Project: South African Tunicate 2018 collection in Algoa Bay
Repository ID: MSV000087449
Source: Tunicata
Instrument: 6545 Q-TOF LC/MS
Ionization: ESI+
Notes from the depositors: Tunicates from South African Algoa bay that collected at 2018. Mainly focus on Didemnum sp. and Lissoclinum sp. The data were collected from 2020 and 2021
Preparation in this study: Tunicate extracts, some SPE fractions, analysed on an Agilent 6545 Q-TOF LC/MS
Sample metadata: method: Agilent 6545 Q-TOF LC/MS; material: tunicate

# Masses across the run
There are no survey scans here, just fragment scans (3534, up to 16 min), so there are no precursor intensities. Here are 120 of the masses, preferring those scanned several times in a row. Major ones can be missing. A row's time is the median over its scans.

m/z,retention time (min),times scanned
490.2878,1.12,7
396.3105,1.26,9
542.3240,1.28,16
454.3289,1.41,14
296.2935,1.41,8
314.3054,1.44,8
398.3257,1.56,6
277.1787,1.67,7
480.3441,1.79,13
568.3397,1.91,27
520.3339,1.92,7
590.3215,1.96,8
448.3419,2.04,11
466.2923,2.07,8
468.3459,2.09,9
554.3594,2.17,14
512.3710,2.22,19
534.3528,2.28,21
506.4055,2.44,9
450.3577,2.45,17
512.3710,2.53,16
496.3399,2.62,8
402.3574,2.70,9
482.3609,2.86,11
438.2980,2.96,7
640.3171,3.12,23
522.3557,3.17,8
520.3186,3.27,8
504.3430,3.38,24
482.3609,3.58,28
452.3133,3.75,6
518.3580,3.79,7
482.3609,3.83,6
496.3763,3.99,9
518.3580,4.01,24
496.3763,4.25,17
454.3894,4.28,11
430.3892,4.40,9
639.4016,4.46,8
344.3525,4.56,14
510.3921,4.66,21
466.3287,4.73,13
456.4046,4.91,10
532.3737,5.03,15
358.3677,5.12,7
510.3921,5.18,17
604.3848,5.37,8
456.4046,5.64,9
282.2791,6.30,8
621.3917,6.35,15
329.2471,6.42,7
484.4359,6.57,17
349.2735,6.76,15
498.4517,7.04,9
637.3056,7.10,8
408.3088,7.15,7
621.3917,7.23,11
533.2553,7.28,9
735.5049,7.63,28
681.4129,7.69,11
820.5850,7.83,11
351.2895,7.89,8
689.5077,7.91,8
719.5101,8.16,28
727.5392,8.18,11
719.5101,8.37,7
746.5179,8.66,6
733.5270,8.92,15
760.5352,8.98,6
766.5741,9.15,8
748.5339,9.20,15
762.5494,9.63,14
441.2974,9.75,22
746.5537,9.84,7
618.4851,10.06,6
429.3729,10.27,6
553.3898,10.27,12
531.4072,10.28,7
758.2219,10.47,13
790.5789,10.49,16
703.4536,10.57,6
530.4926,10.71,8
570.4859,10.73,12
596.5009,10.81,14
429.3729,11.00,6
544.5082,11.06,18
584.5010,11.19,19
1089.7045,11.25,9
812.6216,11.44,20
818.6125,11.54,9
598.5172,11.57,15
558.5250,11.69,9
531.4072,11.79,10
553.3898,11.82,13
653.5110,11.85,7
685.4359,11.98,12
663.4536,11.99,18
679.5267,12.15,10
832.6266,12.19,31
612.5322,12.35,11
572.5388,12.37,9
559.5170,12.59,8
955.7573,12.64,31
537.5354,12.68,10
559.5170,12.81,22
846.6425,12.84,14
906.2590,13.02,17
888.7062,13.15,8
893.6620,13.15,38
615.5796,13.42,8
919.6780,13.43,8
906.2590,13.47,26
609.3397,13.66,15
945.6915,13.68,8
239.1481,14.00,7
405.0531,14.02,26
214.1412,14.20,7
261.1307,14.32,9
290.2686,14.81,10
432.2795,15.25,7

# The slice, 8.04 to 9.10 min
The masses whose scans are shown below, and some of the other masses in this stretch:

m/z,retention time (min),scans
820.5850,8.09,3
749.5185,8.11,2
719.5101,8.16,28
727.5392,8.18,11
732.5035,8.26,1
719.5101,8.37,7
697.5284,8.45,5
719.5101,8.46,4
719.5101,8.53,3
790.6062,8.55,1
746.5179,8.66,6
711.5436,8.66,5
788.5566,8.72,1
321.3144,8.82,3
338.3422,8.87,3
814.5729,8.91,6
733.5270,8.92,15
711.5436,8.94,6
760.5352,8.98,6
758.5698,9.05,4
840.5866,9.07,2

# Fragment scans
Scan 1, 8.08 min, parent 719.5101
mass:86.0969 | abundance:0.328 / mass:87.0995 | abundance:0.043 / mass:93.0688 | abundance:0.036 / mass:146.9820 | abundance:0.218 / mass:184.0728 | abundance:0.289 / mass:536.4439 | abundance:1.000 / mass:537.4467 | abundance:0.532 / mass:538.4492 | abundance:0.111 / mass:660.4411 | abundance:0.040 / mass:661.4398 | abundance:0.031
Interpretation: [M+Na]+ of SM 34:4;O2, C39H73N2O6P. Confidence 0.96.
Annotated peaks: 146.9820 = C2H5NaO4P+; 86.0969 = C5H12N+

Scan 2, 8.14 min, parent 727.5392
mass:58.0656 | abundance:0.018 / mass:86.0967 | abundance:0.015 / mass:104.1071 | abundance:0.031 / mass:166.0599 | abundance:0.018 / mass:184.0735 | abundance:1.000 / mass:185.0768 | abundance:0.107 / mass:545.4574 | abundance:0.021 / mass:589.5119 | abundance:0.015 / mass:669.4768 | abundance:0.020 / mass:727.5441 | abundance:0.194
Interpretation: Ion formula probably C40H76N2O7P+. This ion alone may not settle the call. Confidence 0.65.
Annotated peaks: 727.5441 = C40H76N2O7P+ (precursor); 184.0735 = C5H15NO4P+

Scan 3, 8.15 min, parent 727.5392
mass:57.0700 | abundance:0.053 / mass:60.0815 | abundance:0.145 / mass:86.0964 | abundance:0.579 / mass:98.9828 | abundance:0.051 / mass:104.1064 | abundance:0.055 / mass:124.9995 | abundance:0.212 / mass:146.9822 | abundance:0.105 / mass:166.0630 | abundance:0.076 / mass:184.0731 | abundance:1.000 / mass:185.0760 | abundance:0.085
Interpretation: Fragments with one fitting formula: 104.1064 C5H14NO+, 86.0964 C5H12N+, 60.0815 C3H10N+, 57.0700 C4H9+. No confident formula. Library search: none.

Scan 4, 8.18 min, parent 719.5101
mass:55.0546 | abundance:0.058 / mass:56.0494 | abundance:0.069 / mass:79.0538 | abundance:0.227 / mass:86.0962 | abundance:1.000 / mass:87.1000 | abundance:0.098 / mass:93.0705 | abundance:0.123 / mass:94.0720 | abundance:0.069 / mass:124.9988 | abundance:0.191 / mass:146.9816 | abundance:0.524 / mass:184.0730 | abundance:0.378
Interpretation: Probably SM 34:4;O2, C39H73N2O6P, as [M+Na]+. Confidence 0.81.
Annotated peaks: 146.9816 = C2H5NaO4P+; 93.0705 = C7H9+; 86.0962 = C5H12N+; 79.0538 = C6H7+; 56.0494 = C3H6N+; 55.0546 = C4H7+

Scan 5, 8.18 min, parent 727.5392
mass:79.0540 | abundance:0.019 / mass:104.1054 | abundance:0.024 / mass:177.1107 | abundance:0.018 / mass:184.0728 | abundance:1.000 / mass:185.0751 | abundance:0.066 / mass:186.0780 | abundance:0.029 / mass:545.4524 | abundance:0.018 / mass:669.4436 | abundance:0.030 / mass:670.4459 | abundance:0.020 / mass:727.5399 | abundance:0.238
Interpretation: Ion formula probably C40H76N2O7P+. This ion alone may not settle the call. Confidence 0.67.
Annotated peaks: 727.5399 = C40H76N2O7P+ (precursor); 184.0728 = C5H15NO4P+

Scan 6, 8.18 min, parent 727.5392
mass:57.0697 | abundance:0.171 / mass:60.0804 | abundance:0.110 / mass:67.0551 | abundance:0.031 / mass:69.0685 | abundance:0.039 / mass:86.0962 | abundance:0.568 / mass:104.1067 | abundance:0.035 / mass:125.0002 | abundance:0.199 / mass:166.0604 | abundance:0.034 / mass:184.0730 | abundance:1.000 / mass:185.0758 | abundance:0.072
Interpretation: Fragments with one fitting formula: 86.0962 C5H12N+, 60.0804 C3H10N+, 57.0697 C4H9+. No confident formula. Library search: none.

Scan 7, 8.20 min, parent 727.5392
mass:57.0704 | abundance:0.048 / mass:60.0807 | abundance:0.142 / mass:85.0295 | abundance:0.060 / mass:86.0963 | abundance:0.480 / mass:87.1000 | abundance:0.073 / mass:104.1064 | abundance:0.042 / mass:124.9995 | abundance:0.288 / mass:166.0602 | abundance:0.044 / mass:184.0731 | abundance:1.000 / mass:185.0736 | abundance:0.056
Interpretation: Fragments with one fitting formula: 86.0963 C5H12N+, 60.0807 C3H10N+. No confident formula. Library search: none.

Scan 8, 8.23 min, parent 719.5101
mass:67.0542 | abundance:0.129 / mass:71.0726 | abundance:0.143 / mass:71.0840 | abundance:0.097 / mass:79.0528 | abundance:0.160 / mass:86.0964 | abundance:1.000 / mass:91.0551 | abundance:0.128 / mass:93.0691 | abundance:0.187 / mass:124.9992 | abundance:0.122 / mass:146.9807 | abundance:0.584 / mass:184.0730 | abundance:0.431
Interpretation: Probably SM 34:4;O2, C39H73N2O6P, as [M+Na]+. Confidence 0.81.
Annotated peaks: 146.9807 = C2H5NaO4P+; 93.0691 = C7H9+; 86.0964 = C5H12N+; 67.0542 = C5H7+

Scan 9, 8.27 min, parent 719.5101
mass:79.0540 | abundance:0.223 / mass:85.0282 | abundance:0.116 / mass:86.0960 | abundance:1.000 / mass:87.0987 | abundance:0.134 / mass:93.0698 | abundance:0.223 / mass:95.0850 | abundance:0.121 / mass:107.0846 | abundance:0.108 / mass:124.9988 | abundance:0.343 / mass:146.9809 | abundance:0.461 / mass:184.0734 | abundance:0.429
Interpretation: Probably SM 34:4;O2, C39H73N2O6P, as [M+Na]+. Confidence 0.81.
Annotated peaks: 146.9809 = C2H5NaO4P+; 107.0846 = C8H11+; 95.0850 = C7H11+; 93.0698 = C7H9+; 86.0960 = C5H12N+; 85.0282 = C4H5O2+; 79.0540 = C6H7+

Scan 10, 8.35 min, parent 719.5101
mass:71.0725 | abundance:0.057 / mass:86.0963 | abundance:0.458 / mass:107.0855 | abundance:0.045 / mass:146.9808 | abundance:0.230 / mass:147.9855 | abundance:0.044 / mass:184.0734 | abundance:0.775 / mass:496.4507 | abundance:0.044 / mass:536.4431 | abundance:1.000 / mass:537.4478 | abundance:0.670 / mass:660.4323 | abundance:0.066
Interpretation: [M+Na]+ of SM 34:4;O2, C39H73N2O6P. Confidence 0.95.
Annotated peaks: 660.4323 = C36H64NNaO6P+ (loss of C3H9N); 496.4507 = C34H58NO+; 146.9808 = C2H5NaO4P+; 107.0855 = C8H11+; 86.0963 = C5H12N+

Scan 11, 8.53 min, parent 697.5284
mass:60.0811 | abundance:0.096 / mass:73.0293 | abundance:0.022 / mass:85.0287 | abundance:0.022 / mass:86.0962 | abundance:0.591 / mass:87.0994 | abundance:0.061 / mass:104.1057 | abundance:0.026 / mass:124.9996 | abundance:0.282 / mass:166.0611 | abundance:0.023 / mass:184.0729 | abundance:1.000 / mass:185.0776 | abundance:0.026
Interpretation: Elutes with scan 10, and together they fit one molecule, C39H73N2O6P, as [M+Na]+ there and [M+H]+ here. The ion is then C39H74N2O6P+.
Annotated peaks: 184.0729 = C5H15NO4P+; 124.9996 = C2H6O4P+; 86.0962 = C5H12N+; 60.0811 = C3H10N+

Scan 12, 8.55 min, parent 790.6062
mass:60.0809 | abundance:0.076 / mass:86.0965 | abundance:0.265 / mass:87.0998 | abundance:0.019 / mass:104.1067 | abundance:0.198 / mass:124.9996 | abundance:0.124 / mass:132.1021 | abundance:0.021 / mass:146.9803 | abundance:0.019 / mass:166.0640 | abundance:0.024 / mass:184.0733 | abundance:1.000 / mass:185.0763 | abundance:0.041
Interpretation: Fragments with one fitting formula: 104.1067 C5H14NO+, 86.0965 C5H12N+, 60.0809 C3H10N+. Possible markers: 104.1067 (choline). No confident formula. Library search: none.

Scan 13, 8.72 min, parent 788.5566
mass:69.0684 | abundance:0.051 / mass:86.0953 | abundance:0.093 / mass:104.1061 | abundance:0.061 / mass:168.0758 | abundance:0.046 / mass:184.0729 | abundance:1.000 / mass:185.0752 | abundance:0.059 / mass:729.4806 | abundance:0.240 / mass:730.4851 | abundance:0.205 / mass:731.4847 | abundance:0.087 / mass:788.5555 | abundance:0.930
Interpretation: Ion formula probably C44H80NNaO7P+. Confidence 0.58. Class: Glycerophospholipids.
Annotated peaks: 788.5555 = C44H80NNaO7P+ (precursor); 730.4851 = C41H72NaO7P+•; 729.4806 = C41H71NaO7P+ (loss of C3H9N); 104.1061 = C5H14NO+; 86.0953 = C5H12N+

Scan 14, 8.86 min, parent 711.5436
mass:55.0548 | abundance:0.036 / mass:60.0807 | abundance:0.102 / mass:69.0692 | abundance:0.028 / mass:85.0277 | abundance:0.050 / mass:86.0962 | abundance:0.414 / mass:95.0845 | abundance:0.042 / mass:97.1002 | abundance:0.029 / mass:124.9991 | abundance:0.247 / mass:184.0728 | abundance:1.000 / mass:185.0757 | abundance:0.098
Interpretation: A weak lead: SM 35:4;O2, C40H75N2O6P, [M+H]+. A better scan would help confirm this. Confidence 0.60.
Annotated peaks: 184.0728 = C5H15NO4P+; 124.9991 = C2H6O4P+; 95.0845 = C7H11+; 86.0962 = C5H12N+; 85.0277 = C4H5O2+; 60.0807 = C3H10N+

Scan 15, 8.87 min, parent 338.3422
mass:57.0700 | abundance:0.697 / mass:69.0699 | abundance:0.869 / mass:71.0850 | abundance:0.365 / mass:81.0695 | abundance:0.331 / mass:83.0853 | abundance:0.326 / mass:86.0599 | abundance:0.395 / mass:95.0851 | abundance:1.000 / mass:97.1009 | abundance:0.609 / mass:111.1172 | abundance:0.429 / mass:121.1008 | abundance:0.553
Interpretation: C22H43NO, [M+H]+: FA 22:1 amide or an isomer (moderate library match). Belongs to fatty acid amide.
Annotated peaks: 121.1008 = C9H13+; 111.1172 = C8H15+; 97.1009 = C7H13+; 95.0851 = C7H11+; 86.0599 = C4H8NO+; 83.0853 = C6H11+; 81.0695 = C6H9+; 71.0850 = C5H11+; 69.0699 = C5H9+; 57.0700 = C4H9+

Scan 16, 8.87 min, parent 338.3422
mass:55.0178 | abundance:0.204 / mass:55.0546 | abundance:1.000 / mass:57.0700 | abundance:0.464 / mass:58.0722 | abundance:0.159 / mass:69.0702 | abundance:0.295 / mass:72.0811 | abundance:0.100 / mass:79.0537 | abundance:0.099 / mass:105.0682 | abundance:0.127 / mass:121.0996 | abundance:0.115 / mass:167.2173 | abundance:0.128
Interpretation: Ion C22H44NO+, likely [M+H]+ of C22H43NO; structure open. Confidence 0.93. Class: Fatty Acyls.
Annotated peaks: 79.0537 = C6H7+; 72.0811 = C4H10N+; 69.0702 = C5H9+; 57.0700 = C4H9+; 55.0546 = C4H7+; 55.0178 = C3H3O+

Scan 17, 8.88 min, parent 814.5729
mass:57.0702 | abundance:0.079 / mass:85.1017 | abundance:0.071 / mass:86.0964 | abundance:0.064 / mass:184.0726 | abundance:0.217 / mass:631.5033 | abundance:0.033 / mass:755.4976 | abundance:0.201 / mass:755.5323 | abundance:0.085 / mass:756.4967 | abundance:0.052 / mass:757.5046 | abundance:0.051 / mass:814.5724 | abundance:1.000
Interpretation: Ion formula probably C46H82NNaO7P+. Confidence 0.82. Class: Glycerophospholipids. A better scan would help confirm this.
Annotated peaks: 814.5724 = C46H82NNaO7P+ (precursor); 755.4976 = C43H73NaO7P+ (loss of C3H9N); 86.0964 = C5H12N+; 85.1017 = C6H13+; 57.0702 = C4H9+

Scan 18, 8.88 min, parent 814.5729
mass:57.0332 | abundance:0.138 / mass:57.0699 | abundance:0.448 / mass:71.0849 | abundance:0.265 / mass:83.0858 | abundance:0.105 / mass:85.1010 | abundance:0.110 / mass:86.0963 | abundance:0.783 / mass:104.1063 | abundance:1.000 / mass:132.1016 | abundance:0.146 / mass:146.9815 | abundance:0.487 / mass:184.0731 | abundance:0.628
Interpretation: A weak lead: PC O-38:6, C46H82NO7P, [M+Na]+. A better scan would help confirm this. Confidence 0.59.
Annotated peaks: 146.9815 = C2H5NaO4P+; 132.1016 = C6H14NO2+; 104.1063 = C5H14NO+; 86.0963 = C5H12N+; 85.1010 = C6H13+; 83.0858 = C6H11+; 71.0849 = C5H11+; 57.0699 = C4H9+; 57.0332 = C3H5O+

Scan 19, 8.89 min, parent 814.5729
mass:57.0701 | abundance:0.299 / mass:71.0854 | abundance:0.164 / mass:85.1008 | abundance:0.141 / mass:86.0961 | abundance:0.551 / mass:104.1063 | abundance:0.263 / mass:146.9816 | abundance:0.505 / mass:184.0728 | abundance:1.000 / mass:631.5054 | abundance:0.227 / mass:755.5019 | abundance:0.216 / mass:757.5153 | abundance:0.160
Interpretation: Ion formula probably C46H82NNaO7P+. Confidence 0.84. Class: Glycerophospholipids.
Annotated peaks: 146.9816 = C2H5NaO4P+; 104.1063 = C5H14NO+; 86.0961 = C5H12N+; 85.1008 = C6H13+; 71.0854 = C5H11+; 57.0701 = C4H9+

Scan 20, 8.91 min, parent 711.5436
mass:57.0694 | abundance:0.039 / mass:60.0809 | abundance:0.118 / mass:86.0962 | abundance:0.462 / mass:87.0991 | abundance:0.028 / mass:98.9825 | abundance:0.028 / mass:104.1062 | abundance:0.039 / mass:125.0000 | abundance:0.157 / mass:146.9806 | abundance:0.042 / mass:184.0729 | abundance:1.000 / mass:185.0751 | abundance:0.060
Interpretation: A weak lead: SM 35:4;O2, C40H75N2O6P, [M+H]+. A better scan would help confirm this. Confidence 0.60.
Annotated peaks: 184.0729 = C5H15NO4P+; 125.0000 = C2H6O4P+; 86.0962 = C5H12N+; 60.0809 = C3H10N+

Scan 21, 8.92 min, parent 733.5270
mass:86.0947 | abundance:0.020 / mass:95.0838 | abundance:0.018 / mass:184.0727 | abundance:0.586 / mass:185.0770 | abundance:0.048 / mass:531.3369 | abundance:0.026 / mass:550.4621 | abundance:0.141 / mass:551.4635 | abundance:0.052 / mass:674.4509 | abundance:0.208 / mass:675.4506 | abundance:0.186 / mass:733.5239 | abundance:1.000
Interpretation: Elutes with scan 14, and the two masses fit one molecule, C40H75N2O6P, as [M+H]+ there and [M+Na]+ here. That would make the ion C40H75N2NaO6P+.
Annotated peaks: 733.5239 = C40H75N2NaO6P+ (precursor); 674.4509 = C37H66NNaO6P+ (loss of C3H9N)

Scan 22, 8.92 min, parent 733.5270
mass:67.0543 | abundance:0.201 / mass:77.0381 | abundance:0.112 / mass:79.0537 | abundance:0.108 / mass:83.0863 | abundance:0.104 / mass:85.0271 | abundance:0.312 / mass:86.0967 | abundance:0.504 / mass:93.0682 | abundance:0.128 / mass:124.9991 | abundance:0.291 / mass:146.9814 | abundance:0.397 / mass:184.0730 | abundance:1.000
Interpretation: Appears at about the same time as scan 14, and the two masses fit one molecule, C40H75N2O6P, as [M+H]+ there and [M+Na]+ here. Without that clue: A weak lead: SM 37:7;O2, C42H73N2O6P, [M+H]+. Confidence 0.62.
Annotated peaks: 184.0730 = C5H15NO4P+; 124.9991 = C2H6O4P+; 86.0967 = C5H12N+; 79.0537 = C6H7+; 77.0381 = C6H5+; 67.0543 = C5H7+

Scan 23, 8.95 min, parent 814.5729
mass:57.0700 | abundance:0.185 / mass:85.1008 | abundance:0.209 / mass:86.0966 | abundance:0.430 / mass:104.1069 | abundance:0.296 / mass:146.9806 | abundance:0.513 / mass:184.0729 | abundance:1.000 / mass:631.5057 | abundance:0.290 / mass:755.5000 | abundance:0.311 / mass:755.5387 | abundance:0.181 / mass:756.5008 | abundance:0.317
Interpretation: Ion formula probably C46H82NNaO7P+. Confidence 0.87. Class: Glycerophospholipids.
Annotated peaks: 756.5008 = C43H74NaO7P+•; 755.5387 = C46H76O6P+; 755.5000 = C43H73NaO7P+ (loss of C3H9N); 146.9806 = C2H5NaO4P+; 104.1069 = C5H14NO+; 86.0966 = C5H12N+; 85.1008 = C6H13+; 57.0700 = C4H9+

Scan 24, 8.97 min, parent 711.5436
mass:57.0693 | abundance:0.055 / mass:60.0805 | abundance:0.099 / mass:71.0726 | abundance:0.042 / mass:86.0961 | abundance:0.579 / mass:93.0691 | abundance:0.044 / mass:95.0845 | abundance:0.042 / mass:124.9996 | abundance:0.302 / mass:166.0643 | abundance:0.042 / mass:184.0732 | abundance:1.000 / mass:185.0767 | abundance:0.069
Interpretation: A weak lead: SM 35:4;O2, C40H75N2O6P, [M+H]+. A better scan would help confirm this. Confidence 0.60.
Annotated peaks: 184.0732 = C5H15NO4P+; 166.0643 = C12H8N+; 124.9996 = C2H6O4P+; 95.0845 = C7H11+; 93.0691 = C7H9+; 86.0961 = C5H12N+; 60.0805 = C3H10N+; 57.0693 = C4H9+

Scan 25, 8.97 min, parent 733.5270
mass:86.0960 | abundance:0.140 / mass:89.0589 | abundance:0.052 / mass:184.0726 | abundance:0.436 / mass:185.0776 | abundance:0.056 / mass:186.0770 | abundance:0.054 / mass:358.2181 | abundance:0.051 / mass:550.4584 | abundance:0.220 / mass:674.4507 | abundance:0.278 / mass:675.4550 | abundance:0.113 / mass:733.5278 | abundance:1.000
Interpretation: Elutes with scan 14, and the two masses fit one molecule, C40H75N2O6P, as [M+H]+ there and [M+Na]+ here. The ion is then C40H75N2NaO6P+.
Annotated peaks: 733.5278 = C40H75N2NaO6P+ (precursor); 674.4507 = C37H66NNaO6P+ (loss of C3H9N); 86.0960 = C5H12N+

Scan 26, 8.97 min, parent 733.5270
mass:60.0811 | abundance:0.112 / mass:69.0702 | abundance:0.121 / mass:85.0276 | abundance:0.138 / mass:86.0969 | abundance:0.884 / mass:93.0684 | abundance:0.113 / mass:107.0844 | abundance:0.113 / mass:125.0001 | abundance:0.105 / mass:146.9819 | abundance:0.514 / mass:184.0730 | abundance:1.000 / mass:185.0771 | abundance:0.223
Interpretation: Comes out with scan 14, and together they fit one molecule, C40H75N2O6P, as [M+H]+ there and [M+Na]+ here. Going by this scan only: Probably SM 37:7;O2, C42H73N2O6P, as [M+H]+. Confidence 0.74.
Annotated peaks: 184.0730 = C5H15NO4P+; 125.0001 = C2H6O4P+; 107.0844 = C8H11+; 86.0969 = C5H12N+; 85.0276 = C4H5O2+; 69.0702 = C5H9+; 60.0811 = C3H10N+

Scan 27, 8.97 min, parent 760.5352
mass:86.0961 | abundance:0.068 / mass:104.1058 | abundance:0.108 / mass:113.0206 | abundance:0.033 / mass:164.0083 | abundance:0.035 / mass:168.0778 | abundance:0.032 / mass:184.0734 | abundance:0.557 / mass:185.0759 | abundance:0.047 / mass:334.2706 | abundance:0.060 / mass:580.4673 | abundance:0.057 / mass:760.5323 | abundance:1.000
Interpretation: Mass differences fit C6H12O6 to 580.4673. Fragments with one fitting formula: 86.0961 C5H12N+. No confident formula. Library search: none.

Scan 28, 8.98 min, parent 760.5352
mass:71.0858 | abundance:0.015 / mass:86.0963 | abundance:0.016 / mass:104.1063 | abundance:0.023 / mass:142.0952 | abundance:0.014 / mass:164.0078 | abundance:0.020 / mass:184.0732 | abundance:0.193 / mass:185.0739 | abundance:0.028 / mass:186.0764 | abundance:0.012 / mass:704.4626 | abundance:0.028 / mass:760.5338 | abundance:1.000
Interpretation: Fragments with one fitting formula: 104.1063 C5H14NO+, 86.0963 C5H12N+, 71.0858 C5H11+. No confident formula. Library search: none.

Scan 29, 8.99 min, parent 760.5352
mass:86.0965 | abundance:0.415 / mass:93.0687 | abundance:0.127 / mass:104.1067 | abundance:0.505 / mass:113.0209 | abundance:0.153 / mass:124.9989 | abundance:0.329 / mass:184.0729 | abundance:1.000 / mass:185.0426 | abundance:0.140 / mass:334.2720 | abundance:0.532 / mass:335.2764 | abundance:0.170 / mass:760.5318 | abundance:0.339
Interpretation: Fragments with one fitting formula: 104.1067 C5H14NO+, 86.0965 C5H12N+. Possible markers: 104.1067 (choline). No confident formula. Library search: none.

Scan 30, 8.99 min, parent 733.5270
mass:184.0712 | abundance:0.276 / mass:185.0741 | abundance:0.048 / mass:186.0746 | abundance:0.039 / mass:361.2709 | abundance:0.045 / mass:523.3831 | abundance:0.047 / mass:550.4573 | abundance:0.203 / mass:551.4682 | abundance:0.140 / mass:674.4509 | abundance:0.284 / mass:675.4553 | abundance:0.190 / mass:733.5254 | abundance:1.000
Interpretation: Comes out with scan 14, and the two masses fit one molecule, C40H75N2O6P, as [M+H]+ there and [M+Na]+ here. The ion is then C40H75N2NaO6P+.
Annotated peaks: 733.5254 = C40H75N2NaO6P+ (precursor); 675.4553 = C37H67NNaO6P+•; 674.4509 = C37H66NNaO6P+ (loss of C3H9N)

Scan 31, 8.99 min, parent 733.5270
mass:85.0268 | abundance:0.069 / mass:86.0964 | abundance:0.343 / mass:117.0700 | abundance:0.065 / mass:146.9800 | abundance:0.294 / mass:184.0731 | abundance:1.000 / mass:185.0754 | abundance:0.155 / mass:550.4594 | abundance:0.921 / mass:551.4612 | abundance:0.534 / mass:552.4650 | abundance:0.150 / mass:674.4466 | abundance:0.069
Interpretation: Elutes with scan 14, and the two masses fit one molecule, C40H75N2O6P, as [M+H]+ there and [M+Na]+ here. That would make the ion C40H75N2NaO6P+.
Annotated peaks: 674.4466 = C37H66NNaO6P+ (loss of C3H9N); 146.9800 = C4N2NaO3+; 117.0700 = C9H9+; 86.0964 = C5H12N+

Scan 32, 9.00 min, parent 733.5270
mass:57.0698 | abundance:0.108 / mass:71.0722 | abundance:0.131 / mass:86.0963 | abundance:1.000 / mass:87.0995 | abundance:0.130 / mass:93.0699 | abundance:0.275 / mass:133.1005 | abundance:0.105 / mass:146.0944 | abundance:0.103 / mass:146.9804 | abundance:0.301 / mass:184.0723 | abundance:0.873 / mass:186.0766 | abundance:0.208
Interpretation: Appears at about the same time as scan 14, and together they fit one molecule, C40H75N2O6P, as [M+H]+ there and [M+Na]+ here. Going by this scan only: A weak lead: SM 37:7;O2, C42H73N2O6P, [M+H]+. Confidence 0.68.
Annotated peaks: 184.0723 = C5H15NO4P+; 133.1005 = C10H13+; 93.0699 = C7H9+; 86.0963 = C5H12N+; 57.0698 = C4H9+

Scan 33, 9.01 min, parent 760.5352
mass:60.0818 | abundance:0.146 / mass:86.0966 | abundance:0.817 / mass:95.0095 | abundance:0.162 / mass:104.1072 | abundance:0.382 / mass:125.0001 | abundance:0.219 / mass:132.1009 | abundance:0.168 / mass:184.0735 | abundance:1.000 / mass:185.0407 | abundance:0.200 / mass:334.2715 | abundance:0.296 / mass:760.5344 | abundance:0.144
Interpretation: Fragments with one fitting formula: 104.1072 C5H14NO+, 86.0966 C5H12N+. Possible markers: 104.1072 (choline). No confident formula. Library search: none.

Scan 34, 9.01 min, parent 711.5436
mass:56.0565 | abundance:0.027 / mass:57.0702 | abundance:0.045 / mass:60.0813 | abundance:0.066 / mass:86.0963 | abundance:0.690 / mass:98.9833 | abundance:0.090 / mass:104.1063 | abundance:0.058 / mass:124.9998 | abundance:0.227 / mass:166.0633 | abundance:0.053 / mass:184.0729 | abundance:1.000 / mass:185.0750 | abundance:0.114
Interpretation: A weak lead: SM 35:4;O2, C40H75N2O6P, [M+H]+. A better scan would help confirm this. Confidence 0.60.
Annotated peaks: 184.0729 = C5H15NO4P+; 124.9998 = C2H6O4P+; 104.1063 = C5H14NO+; 98.9833 = H4O4P+; 86.0963 = C5H12N+; 60.0813 = C3H10N+; 57.0702 = C4H9+

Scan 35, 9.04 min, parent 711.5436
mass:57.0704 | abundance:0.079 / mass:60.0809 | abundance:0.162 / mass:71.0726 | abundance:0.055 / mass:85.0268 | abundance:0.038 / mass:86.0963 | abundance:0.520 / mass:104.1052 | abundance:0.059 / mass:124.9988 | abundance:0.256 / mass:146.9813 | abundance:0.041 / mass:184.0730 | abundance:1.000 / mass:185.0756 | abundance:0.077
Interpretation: A weak lead: SM 35:4;O2, C40H75N2O6P, [M+H]+. A better scan would help confirm this. Confidence 0.59.
Annotated peaks: 184.0730 = C5H15NO4P+; 86.0963 = C5H12N+; 60.0809 = C3H10N+; 57.0704 = C4H9+

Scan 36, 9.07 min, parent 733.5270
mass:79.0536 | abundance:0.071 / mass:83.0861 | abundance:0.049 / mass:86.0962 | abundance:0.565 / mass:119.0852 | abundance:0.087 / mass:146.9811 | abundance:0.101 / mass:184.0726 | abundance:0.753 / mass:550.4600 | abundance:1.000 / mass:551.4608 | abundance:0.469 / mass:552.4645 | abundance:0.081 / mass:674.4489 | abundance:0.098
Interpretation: This mass peaks at the same time as that of scan 14, and the two masses fit one molecule, C40H75N2O6P, as [M+H]+ there and [M+Na]+ here. A weak lead: SM 35:4;O2, C40H75N2O6P, [M+Na]+. Confidence 0.81.
Annotated peaks: 674.4489 = C37H66NNaO6P+ (loss of C3H9N); 146.9811 = C2H5NaO4P+; 119.0852 = C9H11+; 86.0962 = C5H12N+; 83.0861 = C6H11+; 79.0536 = C6H7+

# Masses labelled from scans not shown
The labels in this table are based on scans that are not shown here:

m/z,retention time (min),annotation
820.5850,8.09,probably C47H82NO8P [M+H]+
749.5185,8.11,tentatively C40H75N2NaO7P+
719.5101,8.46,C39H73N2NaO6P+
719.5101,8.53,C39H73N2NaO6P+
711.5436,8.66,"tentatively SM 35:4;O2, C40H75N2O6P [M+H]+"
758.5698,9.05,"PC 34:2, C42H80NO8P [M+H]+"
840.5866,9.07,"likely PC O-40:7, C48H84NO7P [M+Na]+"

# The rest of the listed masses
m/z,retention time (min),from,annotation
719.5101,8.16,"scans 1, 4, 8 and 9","SM 34:4;O2, C39H73N2O6P [M+Na]+"
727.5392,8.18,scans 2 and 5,tentatively C40H76N2O7P+
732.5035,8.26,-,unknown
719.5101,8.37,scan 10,"SM 34:4;O2, C39H73N2O6P [M+Na]+"
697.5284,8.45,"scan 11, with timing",probably [M+H]+ of the molecule that gives 719.5101 (SM 34:4;O2)
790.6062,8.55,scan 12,unknown
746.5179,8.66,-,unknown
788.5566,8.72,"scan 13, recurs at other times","tentatively C44H80NNaO7P+ (perhaps background, or a peak's tail)"
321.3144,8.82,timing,"probably [M+H-NH3]+ of the molecule that gives 338.3422 (tentatively FA 22:1 amide or an isomer), usually a lab contaminant"
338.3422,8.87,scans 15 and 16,"tentatively FA 22:1 amide or an isomer, C22H43NO [M+H]+, usually a lab contaminant"
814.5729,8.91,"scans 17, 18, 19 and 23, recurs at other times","tentatively PC O-38:6, C46H82NO7P [M+Na]+ (perhaps background, or a peak's tail)"
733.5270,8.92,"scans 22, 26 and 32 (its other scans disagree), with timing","likely SM 37:7;O2, C42H73N2O6P [M+H]+, though it may just be [M+Na]+ of the molecule that gives 711.5436 (tentatively SM 35:4;O2)"
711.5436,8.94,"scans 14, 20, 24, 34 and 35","tentatively SM 35:4;O2, C40H75N2O6P [M+H]+"
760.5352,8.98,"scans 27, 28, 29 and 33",unknown

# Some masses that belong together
- At 8.37 min, 2 masses probably come from one molecule, SM 34:4;O2 (C39H73N2O6P): 719.5101 [M+Na]+ and 697.5284 [M+H]+.
- At 8.87 min, 2 masses probably come from one molecule, tentatively FA 22:1 amide or an isomer (C22H43NO), usually a lab contaminant: 338.3422 [M+H]+ and 321.3144 [M+H-NH3]+.